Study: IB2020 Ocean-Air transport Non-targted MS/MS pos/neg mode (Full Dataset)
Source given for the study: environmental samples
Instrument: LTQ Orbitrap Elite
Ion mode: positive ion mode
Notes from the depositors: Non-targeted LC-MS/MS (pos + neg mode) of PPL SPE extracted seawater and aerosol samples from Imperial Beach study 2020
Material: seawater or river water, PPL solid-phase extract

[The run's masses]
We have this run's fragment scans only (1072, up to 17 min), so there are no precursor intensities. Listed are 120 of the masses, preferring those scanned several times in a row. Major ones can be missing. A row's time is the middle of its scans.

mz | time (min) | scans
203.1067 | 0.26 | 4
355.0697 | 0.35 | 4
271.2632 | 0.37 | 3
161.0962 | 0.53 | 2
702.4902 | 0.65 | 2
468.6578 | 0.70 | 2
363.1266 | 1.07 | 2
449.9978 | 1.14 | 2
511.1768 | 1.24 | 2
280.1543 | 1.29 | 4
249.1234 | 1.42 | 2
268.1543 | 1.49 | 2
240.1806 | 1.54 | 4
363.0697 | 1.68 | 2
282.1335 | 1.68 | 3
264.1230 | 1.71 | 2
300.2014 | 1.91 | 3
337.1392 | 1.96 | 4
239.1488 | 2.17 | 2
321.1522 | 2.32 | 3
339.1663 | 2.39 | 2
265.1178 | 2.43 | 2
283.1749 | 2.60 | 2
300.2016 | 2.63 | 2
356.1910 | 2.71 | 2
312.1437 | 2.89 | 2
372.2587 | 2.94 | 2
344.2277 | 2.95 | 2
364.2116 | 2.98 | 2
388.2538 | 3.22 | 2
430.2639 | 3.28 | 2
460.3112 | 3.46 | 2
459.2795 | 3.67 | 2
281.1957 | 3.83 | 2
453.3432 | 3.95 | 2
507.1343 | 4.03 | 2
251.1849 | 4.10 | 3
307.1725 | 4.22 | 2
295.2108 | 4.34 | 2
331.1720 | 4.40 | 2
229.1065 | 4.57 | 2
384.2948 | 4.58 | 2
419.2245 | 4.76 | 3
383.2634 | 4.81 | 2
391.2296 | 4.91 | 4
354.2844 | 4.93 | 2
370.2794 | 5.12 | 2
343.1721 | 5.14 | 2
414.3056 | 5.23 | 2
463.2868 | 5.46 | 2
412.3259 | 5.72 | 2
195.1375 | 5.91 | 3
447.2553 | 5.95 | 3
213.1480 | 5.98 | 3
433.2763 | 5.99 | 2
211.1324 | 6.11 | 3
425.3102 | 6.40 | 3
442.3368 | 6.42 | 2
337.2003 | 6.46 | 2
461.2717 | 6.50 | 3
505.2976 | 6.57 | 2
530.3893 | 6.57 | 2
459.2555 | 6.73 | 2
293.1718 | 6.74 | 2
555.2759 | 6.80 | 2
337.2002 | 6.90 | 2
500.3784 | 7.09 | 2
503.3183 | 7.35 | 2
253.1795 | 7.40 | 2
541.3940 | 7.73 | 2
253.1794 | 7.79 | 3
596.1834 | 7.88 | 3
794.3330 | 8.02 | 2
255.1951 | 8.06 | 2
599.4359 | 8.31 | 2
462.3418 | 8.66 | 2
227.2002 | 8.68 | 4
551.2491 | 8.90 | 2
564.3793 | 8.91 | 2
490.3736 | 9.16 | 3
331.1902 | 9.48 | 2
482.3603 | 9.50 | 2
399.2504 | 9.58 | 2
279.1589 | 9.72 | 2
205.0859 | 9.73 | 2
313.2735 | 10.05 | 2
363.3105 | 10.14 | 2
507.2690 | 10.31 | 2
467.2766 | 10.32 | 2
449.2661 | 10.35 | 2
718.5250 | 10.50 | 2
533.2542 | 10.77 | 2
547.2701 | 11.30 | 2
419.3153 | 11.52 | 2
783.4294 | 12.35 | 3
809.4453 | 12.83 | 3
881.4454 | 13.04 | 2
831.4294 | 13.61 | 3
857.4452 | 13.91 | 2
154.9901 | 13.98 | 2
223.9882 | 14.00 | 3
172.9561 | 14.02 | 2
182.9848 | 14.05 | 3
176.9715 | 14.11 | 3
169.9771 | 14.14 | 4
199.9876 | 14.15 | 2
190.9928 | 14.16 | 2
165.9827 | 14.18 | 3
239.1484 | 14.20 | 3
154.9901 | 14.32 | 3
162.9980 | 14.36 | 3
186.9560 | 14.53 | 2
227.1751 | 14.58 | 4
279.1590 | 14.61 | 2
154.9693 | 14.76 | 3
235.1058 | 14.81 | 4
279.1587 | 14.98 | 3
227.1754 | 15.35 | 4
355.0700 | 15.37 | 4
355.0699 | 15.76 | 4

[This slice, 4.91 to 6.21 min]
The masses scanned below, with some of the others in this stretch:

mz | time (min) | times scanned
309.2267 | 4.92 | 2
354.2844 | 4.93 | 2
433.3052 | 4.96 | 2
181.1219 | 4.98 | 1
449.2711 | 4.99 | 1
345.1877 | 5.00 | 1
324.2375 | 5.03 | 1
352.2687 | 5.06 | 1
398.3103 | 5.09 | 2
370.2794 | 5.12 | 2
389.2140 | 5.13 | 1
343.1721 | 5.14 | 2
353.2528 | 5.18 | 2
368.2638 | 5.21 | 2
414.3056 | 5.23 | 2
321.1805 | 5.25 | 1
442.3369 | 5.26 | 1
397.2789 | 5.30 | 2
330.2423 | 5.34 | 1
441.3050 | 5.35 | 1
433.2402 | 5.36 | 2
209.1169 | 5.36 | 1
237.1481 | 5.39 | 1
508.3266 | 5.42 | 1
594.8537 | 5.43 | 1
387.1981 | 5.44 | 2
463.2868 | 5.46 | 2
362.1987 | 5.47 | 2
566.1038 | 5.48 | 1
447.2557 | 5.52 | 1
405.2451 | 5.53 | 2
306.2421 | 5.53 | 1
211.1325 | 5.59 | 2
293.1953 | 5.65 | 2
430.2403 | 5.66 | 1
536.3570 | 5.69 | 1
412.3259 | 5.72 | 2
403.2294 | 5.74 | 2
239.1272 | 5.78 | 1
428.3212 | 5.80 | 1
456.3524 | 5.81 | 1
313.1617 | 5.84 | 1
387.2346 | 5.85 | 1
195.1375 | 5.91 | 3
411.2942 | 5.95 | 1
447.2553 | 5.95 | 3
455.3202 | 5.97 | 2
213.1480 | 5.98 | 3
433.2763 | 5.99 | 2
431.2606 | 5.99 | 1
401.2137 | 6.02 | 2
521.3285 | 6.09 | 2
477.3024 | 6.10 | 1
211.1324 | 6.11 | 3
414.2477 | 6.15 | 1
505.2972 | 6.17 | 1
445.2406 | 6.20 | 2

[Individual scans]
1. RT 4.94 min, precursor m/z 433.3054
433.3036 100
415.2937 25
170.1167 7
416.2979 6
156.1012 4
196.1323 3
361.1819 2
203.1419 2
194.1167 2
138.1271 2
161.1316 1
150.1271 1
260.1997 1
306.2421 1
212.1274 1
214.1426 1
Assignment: Composition C25H41N2O4+; not identified further.
Peaks: m/z 138.1271 C9H16N+; m/z 150.1271 C10H16N+; m/z 156.1012 C8H14NO2+; m/z 161.1316 C12H17+; m/z 170.1167 C9H16NO2+; m/z 194.1167 C11H16NO2+; m/z 196.1323 C11H18NO2+; m/z 203.1419 C14H19O+; m/z 260.1997 C17H26NO+; m/z 415.2937 C25H39N2O3+; m/z 433.3036 C25H41N2O4+ precursor

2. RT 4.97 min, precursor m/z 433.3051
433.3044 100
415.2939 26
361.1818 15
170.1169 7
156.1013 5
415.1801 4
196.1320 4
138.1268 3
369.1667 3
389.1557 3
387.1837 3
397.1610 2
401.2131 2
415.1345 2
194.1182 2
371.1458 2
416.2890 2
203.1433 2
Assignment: Best ion formula, uncertain: C25H41N2O4+.
Peaks: m/z 138.1268 C9H16N+; m/z 156.1013 C8H14NO2+; m/z 170.1169 C9H16NO2+; m/z 196.1320 C11H18NO2+; m/z 415.2939 C25H39N2O3+; m/z 433.3044 C25H41N2O4+ precursor

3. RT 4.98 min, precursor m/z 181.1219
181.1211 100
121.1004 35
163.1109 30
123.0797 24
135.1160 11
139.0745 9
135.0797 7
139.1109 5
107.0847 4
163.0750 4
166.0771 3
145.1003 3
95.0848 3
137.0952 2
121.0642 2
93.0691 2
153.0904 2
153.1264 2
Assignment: Composition C11H17O2+; not identified further.
Peaks: m/z 93.0691 C7H9+; m/z 95.0848 C7H11+; m/z 107.0847 C8H11+; m/z 121.0642 C8H9O+; m/z 121.1004 C9H13+; m/z 123.0797 C8H11O+; m/z 135.0797 C9H11O+; m/z 135.1160 C10H15+; m/z 137.0952 C9H13O+; m/z 139.0745 C8H11O2+; m/z 139.1109 C9H15O+; m/z 145.1003 C11H13+; m/z 153.0904 C9H13O2+; m/z 153.1264 C10H17O+; m/z 163.1109 C11H15O+; m/z 181.1211 C11H17O2+ precursor
Ranked candidates for C11H16O2 [M+H]+: 0.22 Dihydroactinidiolide, CC1(C)CCCC2(C)OC(=O)C=C12; 0.03 4,4-dimethyl-2-(2-oxopropyl)cyclohex-2-en-1-one, CC(=O)CC1=CC(C)(C)CCC1=O; 0.75 something else

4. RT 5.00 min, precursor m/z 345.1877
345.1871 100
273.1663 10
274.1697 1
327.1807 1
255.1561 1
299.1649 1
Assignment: Best ion formula, uncertain: C15H30NaO7+.
Peaks: m/z 255.1561 C12H24NaO4+; m/z 273.1663 C12H26NaO5+; m/z 345.1871 C15H30NaO7+ precursor

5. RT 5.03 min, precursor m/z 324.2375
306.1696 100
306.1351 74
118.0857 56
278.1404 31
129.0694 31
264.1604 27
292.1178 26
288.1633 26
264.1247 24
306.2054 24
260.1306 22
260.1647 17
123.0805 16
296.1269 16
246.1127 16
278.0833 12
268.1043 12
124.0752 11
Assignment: Best ion formula, uncertain: C15H34NO6+. This ion alone may not settle the call.

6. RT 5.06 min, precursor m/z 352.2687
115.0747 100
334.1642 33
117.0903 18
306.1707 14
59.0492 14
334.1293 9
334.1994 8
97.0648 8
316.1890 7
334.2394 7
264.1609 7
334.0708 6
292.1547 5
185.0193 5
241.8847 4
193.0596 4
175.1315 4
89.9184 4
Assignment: Small ions: 117.0903 C6H13O2+, 115.0747 C6H11O2+, 97.0648 C6H9O+, 59.0492 C3H7O+.

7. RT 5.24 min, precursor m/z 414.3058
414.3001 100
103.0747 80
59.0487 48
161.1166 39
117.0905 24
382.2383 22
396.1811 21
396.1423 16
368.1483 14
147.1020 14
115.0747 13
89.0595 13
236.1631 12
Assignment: Composition C19H44NO8+; not identified further. This ion alone may not settle the call.
Peaks: m/z 59.0487 C3H7O+; m/z 89.0595 C4H9O2+; m/z 103.0747 C5H11O2+; m/z 115.0747 C6H11O2+; m/z 117.0905 C6H13O2+; m/z 161.1166 C8H17O3+; m/z 414.3001 C19H44NO8+ precursor

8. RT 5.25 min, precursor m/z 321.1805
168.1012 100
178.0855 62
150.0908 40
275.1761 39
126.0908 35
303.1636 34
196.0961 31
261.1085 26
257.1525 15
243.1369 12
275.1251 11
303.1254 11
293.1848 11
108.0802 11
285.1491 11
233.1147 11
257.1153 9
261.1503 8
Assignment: Composition C17H25N2O4+; not identified further.
Peaks: m/z 108.0802 C7H10N+; m/z 126.0908 C7H12NO+; m/z 150.0908 C9H12NO+; m/z 168.1012 C9H14NO2+; m/z 178.0855 C10H12NO2+; m/z 196.0961 C10H14NO3+; m/z 243.1369 C16H19O2+; m/z 257.1153 C16H17O3+; m/z 293.1848 C16H25N2O3+

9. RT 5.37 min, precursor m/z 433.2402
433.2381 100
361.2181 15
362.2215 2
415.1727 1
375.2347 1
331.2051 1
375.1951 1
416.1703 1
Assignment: Ion C19H38NaO9+, likely [M+Na]+ of C19H38O9; structure open.
Peaks: m/z 361.2181 C16H34NaO7+; m/z 433.2381 C19H38NaO9+ precursor
Ranked candidates for C19H38O9 [M+Na]+: 0.20 CCCCOCCOCCOCCOCCOCCOCCOCCC(=O)O; 0.80 something else

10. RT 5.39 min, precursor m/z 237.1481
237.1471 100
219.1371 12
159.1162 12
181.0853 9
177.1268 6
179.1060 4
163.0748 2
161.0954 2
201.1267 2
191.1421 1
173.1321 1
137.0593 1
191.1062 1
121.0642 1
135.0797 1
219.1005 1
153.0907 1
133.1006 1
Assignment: Ion C14H21O3+, likely [M+H]+ of C14H20O3; structure open.
Peaks: m/z 121.0642 C8H9O+; m/z 133.1006 C10H13+; m/z 135.0797 C9H11O+; m/z 137.0593 C8H9O2+; m/z 153.0907 C9H13O2+; m/z 159.1162 C12H15+; m/z 161.0954 C11H13O+; m/z 163.0748 C10H11O2+; m/z 173.1321 C13H17+; m/z 177.1268 C12H17O+; m/z 179.1060 C11H15O2+; m/z 181.0853 C10H13O3+; m/z 191.1062 C12H15O2+; m/z 191.1421 C13H19O+; m/z 201.1267 C14H17O+; m/z 219.1371 C14H19O2+; m/z 237.1471 C14H21O3+ precursor

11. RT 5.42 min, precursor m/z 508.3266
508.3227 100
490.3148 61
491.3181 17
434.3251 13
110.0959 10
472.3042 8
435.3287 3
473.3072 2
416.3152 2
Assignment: Composition C28H46NO7+; not identified further.
Peaks: m/z 110.0959 C7H12N+; m/z 434.3251 C26H44NO4+; m/z 472.3042 C28H42NO5+; m/z 490.3148 C28H44NO6+; m/z 508.3227 C28H46NO7+ precursor

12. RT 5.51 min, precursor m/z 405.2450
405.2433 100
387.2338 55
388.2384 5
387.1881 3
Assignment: Ion C18H38NaO8+, likely [M+Na]+ of C18H38O8; structure open. This ion alone may not settle the call.
Peaks: m/z 387.2338 C18H36NaO7+; m/z 405.2433 C18H38NaO8+ precursor

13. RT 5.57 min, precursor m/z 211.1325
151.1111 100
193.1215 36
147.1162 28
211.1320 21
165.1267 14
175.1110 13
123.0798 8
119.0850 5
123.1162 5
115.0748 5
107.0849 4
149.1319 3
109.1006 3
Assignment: Ion C12H19O3+, likely [M+H]+ of C12H18O3; structure open.
Peaks: m/z 107.0849 C8H11+; m/z 115.0748 C6H11O2+; m/z 119.0850 C9H11+; m/z 123.0798 C8H11O+; m/z 123.1162 C9H15+; m/z 147.1162 C11H15+; m/z 151.1111 C10H15O+; m/z 165.1267 C11H17O+; m/z 175.1110 C12H15O+; m/z 193.1215 C12H17O2+; m/z 211.1320 C12H19O3+ precursor
Ranked candidates for C12H18O3 [M+H]+: 0.18 Jasmonic acid, CCC=CCC1C(=O)CCC1CC(=O)O; 0.09 CCCc1oc(CCC(=O)O)c(C)c1C (in silico); 0.73 something else

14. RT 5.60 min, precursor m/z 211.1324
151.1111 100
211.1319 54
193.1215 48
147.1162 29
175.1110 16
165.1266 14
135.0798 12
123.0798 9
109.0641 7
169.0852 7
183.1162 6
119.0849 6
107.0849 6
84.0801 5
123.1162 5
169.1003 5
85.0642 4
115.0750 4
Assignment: Ion C12H19O3+, likely [M+H]+ of C12H18O3; structure open.
Peaks: m/z 85.0642 C5H9O+; m/z 107.0849 C8H11+; m/z 109.0641 C7H9O+; m/z 115.0750 C6H11O2+; m/z 119.0849 C9H11+; m/z 123.0798 C8H11O+; m/z 123.1162 C9H15+; m/z 135.0798 C9H11O+; m/z 147.1162 C11H15+; m/z 151.1111 C10H15O+; m/z 165.1266 C11H17O+; m/z 169.0852 C9H13O3+; m/z 175.1110 C12H15O+; m/z 193.1215 C12H17O2+; m/z 211.1319 C12H19O3+ precursor

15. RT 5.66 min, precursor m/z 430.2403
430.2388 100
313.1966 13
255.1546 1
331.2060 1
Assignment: Best ion formula, uncertain: C19H37NNaO8+. This ion alone may not settle the call.
Peaks: m/z 255.1546 C12H24NaO4+; m/z 313.1966 C15H30NaO5+; m/z 430.2388 C19H37NNaO8+ precursor

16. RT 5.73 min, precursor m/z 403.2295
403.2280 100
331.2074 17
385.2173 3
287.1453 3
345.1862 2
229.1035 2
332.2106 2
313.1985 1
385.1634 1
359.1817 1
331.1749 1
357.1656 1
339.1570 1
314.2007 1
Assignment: Ion C18H36NaO8+, likely [M+Na]+ of C18H36O8; structure open. Likely class: Carboxylic acids and derivatives.
Peaks: m/z 229.1035 C9H18NaO5+; m/z 287.1453 C12H24NaO6+; m/z 313.1985 C17H29O5+; m/z 331.2074 C15H32NaO6+; m/z 345.1862 C15H30NaO7+; m/z 385.2173 C18H34NaO7+; m/z 403.2280 C18H36NaO8+ precursor

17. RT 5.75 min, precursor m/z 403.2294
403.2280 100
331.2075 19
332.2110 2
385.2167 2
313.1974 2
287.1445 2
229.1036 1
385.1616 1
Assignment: Ion C18H36NaO8+, likely [M+Na]+ of C18H36O8; structure open. Likely class: Carboxylic acids and derivatives.
Peaks: m/z 229.1036 C9H18NaO5+; m/z 287.1445 C12H24NaO6+; m/z 313.1974 C15H30NaO5+; m/z 331.2075 C15H32NaO6+; m/z 385.2167 C18H34NaO7+; m/z 403.2280 C18H36NaO8+ precursor
Ranked candidates for C18H36O8 [M+Na]+: 0.39 CCC(C)COCCOCCOCCOCCOCCOCCC(=O)O; 0.21 CCCCCOCCOCCOCCOCCOCCOCCC(=O)O; 0.05 CC(O)COC(C)COC(C)COC(C)COC(C)COCCC(=O)O; 0.35 something else

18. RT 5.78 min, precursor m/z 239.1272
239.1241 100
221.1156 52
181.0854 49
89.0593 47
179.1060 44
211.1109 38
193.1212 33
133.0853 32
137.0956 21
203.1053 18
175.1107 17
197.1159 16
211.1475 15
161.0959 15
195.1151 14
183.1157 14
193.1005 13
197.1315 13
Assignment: Ion C13H19O4+, likely [M+H]+ of C13H18O4; structure open.
Peaks: m/z 89.0593 C4H9O2+; m/z 133.0853 C6H13O3+; m/z 137.0956 C9H13O+; m/z 161.0959 C11H13O+; m/z 175.1107 C12H15O+; m/z 179.1060 C11H15O2+; m/z 181.0854 C10H13O3+; m/z 193.1212 C12H17O2+; m/z 197.1159 C11H17O3+; m/z 203.1053 C13H15O2+; m/z 221.1156 C13H17O3+; m/z 239.1241 C13H19O4+ precursor

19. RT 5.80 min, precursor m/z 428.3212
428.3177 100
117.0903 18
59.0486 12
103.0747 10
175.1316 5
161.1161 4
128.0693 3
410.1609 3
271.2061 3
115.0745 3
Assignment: Ion C20H46NO8+, likely [M+NH4]+ of C20H42O8; structure open. Likely class: Organooxygen compounds.
Peaks: m/z 59.0486 C3H7O+; m/z 103.0747 C5H11O2+; m/z 115.0745 C6H11O2+; m/z 117.0903 C6H13O2+; m/z 161.1161 C8H17O3+; m/z 175.1316 C9H19O3+; m/z 428.3177 C20H46NO8+ precursor

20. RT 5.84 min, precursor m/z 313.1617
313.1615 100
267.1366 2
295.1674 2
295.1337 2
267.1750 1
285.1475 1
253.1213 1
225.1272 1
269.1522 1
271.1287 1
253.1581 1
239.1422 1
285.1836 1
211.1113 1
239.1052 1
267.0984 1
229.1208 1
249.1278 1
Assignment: Best ion formula, uncertain: C14H26NaO6+. This ion alone may not settle the call.

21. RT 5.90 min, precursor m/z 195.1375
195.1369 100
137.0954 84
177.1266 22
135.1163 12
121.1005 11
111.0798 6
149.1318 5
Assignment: Composition C12H19O2+; not identified further.
Peaks: m/z 111.0798 C7H11O+; m/z 121.1005 C9H13+; m/z 135.1163 C10H15+; m/z 137.0954 C9H13O+; m/z 149.1318 C11H17+; m/z 177.1266 C12H17O+; m/z 195.1369 C12H19O2+ precursor

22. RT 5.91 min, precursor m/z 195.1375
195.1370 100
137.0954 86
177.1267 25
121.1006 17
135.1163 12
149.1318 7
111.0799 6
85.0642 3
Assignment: Composition C12H19O2+; not identified further.
Peaks: m/z 111.0799 C7H11O+; m/z 121.1006 C9H13+; m/z 135.1163 C10H15+; m/z 137.0954 C9H13O+; m/z 149.1318 C11H17+; m/z 177.1267 C12H17O+; m/z 195.1370 C12H19O2+ precursor

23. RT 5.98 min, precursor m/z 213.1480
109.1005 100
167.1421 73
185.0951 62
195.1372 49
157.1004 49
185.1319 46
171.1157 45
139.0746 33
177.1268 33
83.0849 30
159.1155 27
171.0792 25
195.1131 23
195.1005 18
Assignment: Ion C12H21O3+, likely [M+H]+ of C12H20O3; structure open.
Peaks: m/z 83.0849 C6H11+; m/z 109.1005 C8H13+; m/z 139.0746 C8H11O2+; m/z 159.1155 C12H15+; m/z 167.1421 C11H19O+; m/z 177.1268 C12H17O+; m/z 195.1372 C12H19O2+

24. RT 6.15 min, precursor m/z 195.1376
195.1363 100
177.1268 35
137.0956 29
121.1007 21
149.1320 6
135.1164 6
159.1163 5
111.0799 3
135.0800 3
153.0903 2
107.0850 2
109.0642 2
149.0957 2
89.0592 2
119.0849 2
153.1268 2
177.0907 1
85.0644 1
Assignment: Comes out with scan 23, and together they fit one molecule, C12H20O3, as [M+H]+ there and [M+H-H2O]+ here. That would make the ion C12H19O2+.
Peaks: m/z 107.0850 C8H11+; m/z 109.0642 C7H9O+; m/z 111.0799 C7H11O+; m/z 119.0849 C9H11+; m/z 121.1007 C9H13+; m/z 135.0800 C9H11O+; m/z 135.1164 C10H15+; m/z 137.0956 C9H13O+; m/z 149.0957 C10H13O+; m/z 149.1320 C11H17+; m/z 153.0903 C9H13O2+; m/z 153.1268 C10H17O+; m/z 159.1163 C12H15+; m/z 177.1268 C12H17O+; m/z 195.1363 C12H19O2+ precursor

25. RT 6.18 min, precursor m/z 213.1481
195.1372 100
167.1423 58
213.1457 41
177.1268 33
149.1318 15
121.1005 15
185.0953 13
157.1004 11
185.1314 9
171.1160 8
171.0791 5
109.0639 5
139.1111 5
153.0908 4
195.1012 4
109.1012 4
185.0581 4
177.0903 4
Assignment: Composition C12H21O3+; not identified further.
Peaks: m/z 109.0639 C7H9O+; m/z 121.1005 C9H13+; m/z 139.1111 C9H15O+; m/z 149.1318 C11H17+; m/z 153.0908 C9H13O2+; m/z 167.1423 C11H19O+; m/z 177.1268 C12H17O+; m/z 195.1372 C12H19O2+; m/z 213.1457 C12H21O3+ precursor

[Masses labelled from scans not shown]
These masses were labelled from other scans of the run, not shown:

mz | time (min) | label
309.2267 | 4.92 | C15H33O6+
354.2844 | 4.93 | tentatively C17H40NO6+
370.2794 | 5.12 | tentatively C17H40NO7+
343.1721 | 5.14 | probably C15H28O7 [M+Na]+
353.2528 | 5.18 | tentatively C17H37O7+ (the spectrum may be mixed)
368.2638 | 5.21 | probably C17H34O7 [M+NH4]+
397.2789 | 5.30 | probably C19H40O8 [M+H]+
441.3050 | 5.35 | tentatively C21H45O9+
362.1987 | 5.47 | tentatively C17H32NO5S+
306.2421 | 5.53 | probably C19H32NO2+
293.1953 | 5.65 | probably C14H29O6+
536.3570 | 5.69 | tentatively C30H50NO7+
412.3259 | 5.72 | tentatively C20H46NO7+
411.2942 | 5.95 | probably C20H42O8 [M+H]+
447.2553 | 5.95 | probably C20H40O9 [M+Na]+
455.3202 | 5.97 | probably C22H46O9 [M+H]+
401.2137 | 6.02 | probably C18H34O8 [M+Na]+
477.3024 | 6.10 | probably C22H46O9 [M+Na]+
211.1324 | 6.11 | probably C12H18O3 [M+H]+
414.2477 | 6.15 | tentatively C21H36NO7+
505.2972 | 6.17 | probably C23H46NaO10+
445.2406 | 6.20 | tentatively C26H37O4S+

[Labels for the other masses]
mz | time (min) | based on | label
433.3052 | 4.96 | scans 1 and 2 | C25H41N2O4+
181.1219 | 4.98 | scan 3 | C11H17O2+
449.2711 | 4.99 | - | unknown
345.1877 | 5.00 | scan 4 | tentatively C15H30NaO7+
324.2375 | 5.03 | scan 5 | tentatively C15H34NO6+
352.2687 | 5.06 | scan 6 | unknown
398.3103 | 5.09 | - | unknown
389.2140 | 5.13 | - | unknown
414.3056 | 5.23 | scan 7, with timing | probably [M+NH4]+ of the molecule that gives 397.2789 (C19H40O8)
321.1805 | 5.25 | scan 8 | C17H25N2O4+
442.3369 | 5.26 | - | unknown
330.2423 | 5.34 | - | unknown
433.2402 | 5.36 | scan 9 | probably C19H38O9 [M+Na]+
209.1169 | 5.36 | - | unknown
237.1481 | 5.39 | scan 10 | probably C14H20O3 [M+H]+
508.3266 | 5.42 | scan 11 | C28H46NO7+
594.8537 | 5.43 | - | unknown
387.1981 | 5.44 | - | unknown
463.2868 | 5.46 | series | likely a PEG-type polymer or detergent, one of a series with steps of C2H4O
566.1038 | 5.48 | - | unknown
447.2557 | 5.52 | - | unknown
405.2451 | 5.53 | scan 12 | probably C18H38O8 [M+Na]+
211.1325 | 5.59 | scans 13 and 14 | probably C12H18O3 [M+H]+
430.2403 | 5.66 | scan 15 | tentatively C19H37NNaO8+
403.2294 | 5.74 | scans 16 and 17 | probably C18H36O8 [M+Na]+
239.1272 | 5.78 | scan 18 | probably C13H18O4 [M+H]+
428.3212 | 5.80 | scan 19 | probably C20H42O8 [M+NH4]+
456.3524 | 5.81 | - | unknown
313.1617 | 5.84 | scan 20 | tentatively C14H26NaO6+
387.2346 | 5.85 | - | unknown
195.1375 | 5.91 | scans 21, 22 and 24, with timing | probably [M+H-H2O]+ of the molecule that gives 213.1480 (C12H20O3)
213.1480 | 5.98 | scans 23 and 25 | probably C12H20O3 [M+H]+
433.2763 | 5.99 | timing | probably [M+Na]+ of the molecule that gives 411.2942 (C20H42O8)
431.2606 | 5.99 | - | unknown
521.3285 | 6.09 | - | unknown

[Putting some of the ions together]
- At 5.30 min, 2 masses probably come from one molecule, C19H40O8: 397.2789 [M+H]+ and 414.3056 [M+NH4]+.
- At 5.95 min, 2 masses probably come from one molecule, C20H42O8: 411.2942 [M+H]+ and 433.2763 [M+Na]+.
- At 5.98 min, 2 masses probably come from one molecule, C12H20O3: 213.1480 [M+H]+ and 195.1375 [M+H-H2O]+.